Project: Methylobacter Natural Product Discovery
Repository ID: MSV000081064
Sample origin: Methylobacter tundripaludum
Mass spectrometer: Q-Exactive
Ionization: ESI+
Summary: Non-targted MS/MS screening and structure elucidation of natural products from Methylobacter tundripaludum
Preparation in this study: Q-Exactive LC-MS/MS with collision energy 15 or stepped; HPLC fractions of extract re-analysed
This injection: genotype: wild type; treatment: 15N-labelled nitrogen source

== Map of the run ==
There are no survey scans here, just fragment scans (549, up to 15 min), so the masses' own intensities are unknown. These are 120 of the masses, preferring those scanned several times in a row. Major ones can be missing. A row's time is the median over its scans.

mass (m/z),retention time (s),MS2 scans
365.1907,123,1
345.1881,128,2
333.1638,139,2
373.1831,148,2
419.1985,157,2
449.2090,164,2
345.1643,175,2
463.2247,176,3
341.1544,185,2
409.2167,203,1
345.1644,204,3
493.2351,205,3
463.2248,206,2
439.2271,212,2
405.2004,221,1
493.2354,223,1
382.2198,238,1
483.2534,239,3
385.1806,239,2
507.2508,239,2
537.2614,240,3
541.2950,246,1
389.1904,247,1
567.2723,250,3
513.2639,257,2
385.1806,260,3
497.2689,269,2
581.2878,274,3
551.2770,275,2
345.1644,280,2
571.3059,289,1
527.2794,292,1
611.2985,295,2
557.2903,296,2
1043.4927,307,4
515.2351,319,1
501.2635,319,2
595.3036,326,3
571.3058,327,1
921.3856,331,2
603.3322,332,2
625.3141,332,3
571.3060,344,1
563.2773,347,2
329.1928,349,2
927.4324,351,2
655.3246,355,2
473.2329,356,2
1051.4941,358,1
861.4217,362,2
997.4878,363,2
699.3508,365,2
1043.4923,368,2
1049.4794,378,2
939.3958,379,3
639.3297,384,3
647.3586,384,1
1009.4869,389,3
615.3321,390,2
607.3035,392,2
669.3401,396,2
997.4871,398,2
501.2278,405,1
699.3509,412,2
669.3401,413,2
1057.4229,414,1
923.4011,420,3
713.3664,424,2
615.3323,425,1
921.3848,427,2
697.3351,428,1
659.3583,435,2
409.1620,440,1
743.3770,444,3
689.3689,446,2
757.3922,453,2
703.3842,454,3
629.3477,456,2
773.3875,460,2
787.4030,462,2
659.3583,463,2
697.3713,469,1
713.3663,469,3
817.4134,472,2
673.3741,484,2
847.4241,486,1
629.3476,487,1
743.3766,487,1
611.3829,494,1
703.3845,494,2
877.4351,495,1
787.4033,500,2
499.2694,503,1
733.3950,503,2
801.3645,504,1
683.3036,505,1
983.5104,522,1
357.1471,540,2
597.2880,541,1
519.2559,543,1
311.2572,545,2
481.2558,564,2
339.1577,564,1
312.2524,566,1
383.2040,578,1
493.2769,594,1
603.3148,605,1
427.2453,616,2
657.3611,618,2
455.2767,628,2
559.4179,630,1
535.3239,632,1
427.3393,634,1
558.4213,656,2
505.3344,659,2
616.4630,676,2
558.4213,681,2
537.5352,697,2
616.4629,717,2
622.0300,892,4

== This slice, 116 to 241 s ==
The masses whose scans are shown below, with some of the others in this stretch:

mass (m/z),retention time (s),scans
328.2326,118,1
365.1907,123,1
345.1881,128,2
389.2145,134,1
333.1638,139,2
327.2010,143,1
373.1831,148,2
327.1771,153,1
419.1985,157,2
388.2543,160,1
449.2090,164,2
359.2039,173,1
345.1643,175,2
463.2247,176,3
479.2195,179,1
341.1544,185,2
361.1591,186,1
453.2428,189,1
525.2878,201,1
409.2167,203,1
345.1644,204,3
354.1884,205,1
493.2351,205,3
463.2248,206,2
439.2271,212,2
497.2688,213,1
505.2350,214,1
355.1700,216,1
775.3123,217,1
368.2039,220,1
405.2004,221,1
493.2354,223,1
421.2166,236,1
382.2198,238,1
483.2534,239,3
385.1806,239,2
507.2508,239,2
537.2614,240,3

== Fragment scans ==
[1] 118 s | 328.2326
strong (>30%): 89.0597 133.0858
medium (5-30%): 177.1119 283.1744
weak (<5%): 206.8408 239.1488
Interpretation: [M+NH4]+ of C14H30O7; best candidate, uncertain: CCOCCOCCOCCOCCOCCOCCO.
Peaks: 283.1744 C12H27O7+ (loss of C2H7N) | 239.1488 C10H23O6+ (loss of C4H11NO) | 177.1119 C8H17O4+ | 133.0858 C6H13O3+ | 89.0597 C4H9O2+
Possible structures for C14H30O7 [M+NH4]+ (probability): CCOCCOCCOCCOCCOCCOCCO: 0.60 | something else: 0.40

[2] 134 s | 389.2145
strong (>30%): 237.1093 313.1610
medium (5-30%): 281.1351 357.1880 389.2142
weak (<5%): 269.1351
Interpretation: Formula: undetermined. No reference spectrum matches.

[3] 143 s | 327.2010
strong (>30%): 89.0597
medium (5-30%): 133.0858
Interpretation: Tentative composition C14H31O8+. The call may need more than this one scan.
Peaks: 133.0858 C6H13O3+ | 89.0597 C4H9O2+
Possible structures for C14H30O8 [M+H]+ (probability): heptaethylene glycol, OCCOCCOCCOCCOCCOCCOCCO: 0.52 | something else: 0.48

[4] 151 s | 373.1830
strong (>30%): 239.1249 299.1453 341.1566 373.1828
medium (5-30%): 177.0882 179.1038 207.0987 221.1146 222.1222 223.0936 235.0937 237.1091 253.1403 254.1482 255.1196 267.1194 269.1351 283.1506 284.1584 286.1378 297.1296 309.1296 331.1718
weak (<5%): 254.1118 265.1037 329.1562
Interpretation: Losses from the precursor: CH4O to 341.1566, C2H2O to 331.1718. Ranked ion formulas (unconfirmed): C16H30NaO8+ 0.21. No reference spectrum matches.

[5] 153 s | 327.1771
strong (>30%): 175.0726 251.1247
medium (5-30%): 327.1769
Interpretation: Ranked ion formulas (unconfirmed): C15H28NaO6+ 0.13. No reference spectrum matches.

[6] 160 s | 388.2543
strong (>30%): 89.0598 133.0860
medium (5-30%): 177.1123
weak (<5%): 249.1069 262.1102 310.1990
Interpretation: Fragments with one fitting formula: 133.0860 C6H13O3+, 89.0598 C4H9O2+. Possible markers: 133.0860 (polyethylene glycol unit), 89.0598 (polyethylene glycol unit). Formula: undetermined. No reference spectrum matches.

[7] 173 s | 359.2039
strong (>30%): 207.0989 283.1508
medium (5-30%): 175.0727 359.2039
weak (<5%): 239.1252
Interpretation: Ranked ion formulas (unconfirmed): C16H32NaO7+ 0.11. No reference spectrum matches.

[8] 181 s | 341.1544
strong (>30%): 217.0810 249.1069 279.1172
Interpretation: Likely formula C11H22N6O5 ([M+Na]+, ion C11H22N6NaO5+).
Peaks: 279.1172 C9H16N6NaO3+ (loss of C2H6O2) | 249.1069 C8H14N6NaO2+ (loss of C3H8O3)
Possible structures for C11H22N6O5 [M+Na]+ (probability): COCNc1nc(N(CO)COC)nc(N(CO)COC)n1: 0.20 | COCN(CO)c1nc(NCO)nc(N(COC)COC)n1: 0.17 | something else: 0.63

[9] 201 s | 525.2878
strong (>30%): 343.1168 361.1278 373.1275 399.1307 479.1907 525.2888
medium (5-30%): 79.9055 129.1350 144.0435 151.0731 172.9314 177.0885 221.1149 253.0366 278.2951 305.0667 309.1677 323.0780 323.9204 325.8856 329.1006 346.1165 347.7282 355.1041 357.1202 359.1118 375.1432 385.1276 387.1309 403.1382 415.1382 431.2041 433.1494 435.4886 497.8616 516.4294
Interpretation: Composition C22H46NaO12+; not identified further. This ion alone may not settle the call. Some main peaks are unassigned, so the spectrum may be mixed.

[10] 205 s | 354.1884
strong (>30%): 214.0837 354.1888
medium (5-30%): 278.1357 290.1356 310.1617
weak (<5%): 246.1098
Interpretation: Ranked ion formulas (unconfirmed): C16H29NNaO6+ 0.11. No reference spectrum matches.

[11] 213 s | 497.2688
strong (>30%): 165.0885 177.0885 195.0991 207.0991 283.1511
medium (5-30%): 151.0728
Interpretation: Ranked ion formulas (unconfirmed): C28H42NaO4S+ 0.09. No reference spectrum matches.

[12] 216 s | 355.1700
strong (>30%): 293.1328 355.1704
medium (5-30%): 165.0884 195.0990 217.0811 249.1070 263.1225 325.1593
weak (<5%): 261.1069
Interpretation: Tentative composition C12H24N6NaO5+.
Peaks: 355.1704 precursor | 325.1593 C11H22N6NaO4+ (loss of CH2O) | 293.1328 C10H18N6NaO3+ (loss of C2H6O2) | 263.1225 C9H16N6NaO2+ (loss of C3H8O3) | 249.1070 C8H14N6NaO2+ | 217.0811 C8H13N2O5+
Possible structures for C12H24N6O5 [M+Na]+ (probability): COCN(COC)c1nc(NCO)nc(N(COC)COC)n1: 0.20 | COCNc1nc(N(CO)COC)nc(N(COC)COC)n1: 0.15 | something else: 0.65

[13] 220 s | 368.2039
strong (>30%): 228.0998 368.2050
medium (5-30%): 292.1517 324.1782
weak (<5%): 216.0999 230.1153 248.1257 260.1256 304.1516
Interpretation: Ranked ion formulas (unconfirmed): C17H31NNaO6+ 0.11. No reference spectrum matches.

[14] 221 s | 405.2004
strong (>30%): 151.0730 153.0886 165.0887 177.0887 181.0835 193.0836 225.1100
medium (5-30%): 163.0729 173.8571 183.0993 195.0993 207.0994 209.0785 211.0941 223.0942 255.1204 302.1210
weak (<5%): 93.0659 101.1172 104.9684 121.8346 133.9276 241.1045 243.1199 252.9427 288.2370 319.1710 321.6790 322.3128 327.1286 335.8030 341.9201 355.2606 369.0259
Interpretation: Ranked ion formulas (unconfirmed): C17H35NaO7P+ 0.11. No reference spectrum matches.

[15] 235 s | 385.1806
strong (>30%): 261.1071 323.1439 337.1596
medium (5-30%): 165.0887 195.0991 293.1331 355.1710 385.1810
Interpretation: Tentative composition C13H26N6NaO6+.
Peaks: 385.1810 precursor | 355.1710 C12H24N6NaO5+ (loss of CH2O) | 337.1596 C12H22N6NaO4+ (loss of CH4O2) | 323.1439 C11H20N6NaO4+ (loss of C2H6O2) | 293.1331 C10H18N6NaO3+ (loss of C3H8O3)
Possible structures for C13H26N6O6 [M+Na]+ (probability): COCN(COC)c1nc(N(CO)CO)nc(N(COC)COC)n1: 0.32 | COCN(CO)c1nc(N(CO)COC)nc(N(COC)COC)n1: 0.12 | something else: 0.56

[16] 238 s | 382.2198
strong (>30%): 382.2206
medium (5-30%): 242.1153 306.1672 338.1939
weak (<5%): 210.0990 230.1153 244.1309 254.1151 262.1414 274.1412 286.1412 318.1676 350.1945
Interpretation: Ranked ion formulas (unconfirmed): C18H33NNaO6+ 0.10. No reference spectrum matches.

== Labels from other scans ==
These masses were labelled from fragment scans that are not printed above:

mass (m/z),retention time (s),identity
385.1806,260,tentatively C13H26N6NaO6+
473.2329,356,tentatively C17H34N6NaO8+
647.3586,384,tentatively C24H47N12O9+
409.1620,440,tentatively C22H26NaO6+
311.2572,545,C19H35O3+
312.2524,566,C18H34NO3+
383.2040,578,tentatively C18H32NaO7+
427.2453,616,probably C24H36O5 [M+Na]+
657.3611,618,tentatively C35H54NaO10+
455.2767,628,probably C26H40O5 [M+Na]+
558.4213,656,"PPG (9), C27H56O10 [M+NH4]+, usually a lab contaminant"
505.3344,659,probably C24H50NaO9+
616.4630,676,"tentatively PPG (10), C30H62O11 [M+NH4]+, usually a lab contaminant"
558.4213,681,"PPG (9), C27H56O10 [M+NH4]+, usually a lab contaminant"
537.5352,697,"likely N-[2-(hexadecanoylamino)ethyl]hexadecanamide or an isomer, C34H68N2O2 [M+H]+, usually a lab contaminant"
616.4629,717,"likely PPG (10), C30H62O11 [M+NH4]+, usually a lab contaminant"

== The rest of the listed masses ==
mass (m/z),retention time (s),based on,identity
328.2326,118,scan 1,"tentatively CCOCCOCCOCCOCCOCCOCCO, C14H30O7 [M+NH4]+, usually a lab contaminant"
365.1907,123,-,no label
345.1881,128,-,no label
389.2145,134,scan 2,no label
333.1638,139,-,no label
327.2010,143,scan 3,tentatively C14H31O8+
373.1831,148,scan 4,no label
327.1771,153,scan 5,no label
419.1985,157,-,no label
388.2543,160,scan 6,no label
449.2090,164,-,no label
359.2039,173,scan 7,no label
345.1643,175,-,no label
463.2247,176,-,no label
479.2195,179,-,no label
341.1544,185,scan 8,probably C11H22N6O5 [M+Na]+
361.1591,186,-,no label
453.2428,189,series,"probably an ethoxylated polymer, one of a series 44.026 Da apart in neutral mass"
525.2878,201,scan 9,probably C22H46NaO12+ (the spectrum may be mixed)
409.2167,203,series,"probably an ethoxylated polymer, one of a series 44.026 Da apart in neutral mass"
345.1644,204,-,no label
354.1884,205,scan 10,no label
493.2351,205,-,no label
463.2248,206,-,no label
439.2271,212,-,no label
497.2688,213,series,"probably an ethoxylated polymer, one of a series 44.026 Da apart in neutral mass"
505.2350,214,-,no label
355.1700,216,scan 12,tentatively C12H24N6NaO5+
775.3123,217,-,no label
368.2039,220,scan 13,no label
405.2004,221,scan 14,no label
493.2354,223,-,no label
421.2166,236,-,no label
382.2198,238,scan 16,no label
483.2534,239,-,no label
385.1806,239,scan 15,tentatively C13H26N6NaO6+
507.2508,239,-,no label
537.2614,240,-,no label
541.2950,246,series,"probably an ethoxylated polymer, one of a series 44.026 Da apart in neutral mass"
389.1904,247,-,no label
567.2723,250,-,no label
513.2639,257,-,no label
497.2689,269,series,"probably an ethoxylated polymer, one of a series 44.026 Da apart in neutral mass"
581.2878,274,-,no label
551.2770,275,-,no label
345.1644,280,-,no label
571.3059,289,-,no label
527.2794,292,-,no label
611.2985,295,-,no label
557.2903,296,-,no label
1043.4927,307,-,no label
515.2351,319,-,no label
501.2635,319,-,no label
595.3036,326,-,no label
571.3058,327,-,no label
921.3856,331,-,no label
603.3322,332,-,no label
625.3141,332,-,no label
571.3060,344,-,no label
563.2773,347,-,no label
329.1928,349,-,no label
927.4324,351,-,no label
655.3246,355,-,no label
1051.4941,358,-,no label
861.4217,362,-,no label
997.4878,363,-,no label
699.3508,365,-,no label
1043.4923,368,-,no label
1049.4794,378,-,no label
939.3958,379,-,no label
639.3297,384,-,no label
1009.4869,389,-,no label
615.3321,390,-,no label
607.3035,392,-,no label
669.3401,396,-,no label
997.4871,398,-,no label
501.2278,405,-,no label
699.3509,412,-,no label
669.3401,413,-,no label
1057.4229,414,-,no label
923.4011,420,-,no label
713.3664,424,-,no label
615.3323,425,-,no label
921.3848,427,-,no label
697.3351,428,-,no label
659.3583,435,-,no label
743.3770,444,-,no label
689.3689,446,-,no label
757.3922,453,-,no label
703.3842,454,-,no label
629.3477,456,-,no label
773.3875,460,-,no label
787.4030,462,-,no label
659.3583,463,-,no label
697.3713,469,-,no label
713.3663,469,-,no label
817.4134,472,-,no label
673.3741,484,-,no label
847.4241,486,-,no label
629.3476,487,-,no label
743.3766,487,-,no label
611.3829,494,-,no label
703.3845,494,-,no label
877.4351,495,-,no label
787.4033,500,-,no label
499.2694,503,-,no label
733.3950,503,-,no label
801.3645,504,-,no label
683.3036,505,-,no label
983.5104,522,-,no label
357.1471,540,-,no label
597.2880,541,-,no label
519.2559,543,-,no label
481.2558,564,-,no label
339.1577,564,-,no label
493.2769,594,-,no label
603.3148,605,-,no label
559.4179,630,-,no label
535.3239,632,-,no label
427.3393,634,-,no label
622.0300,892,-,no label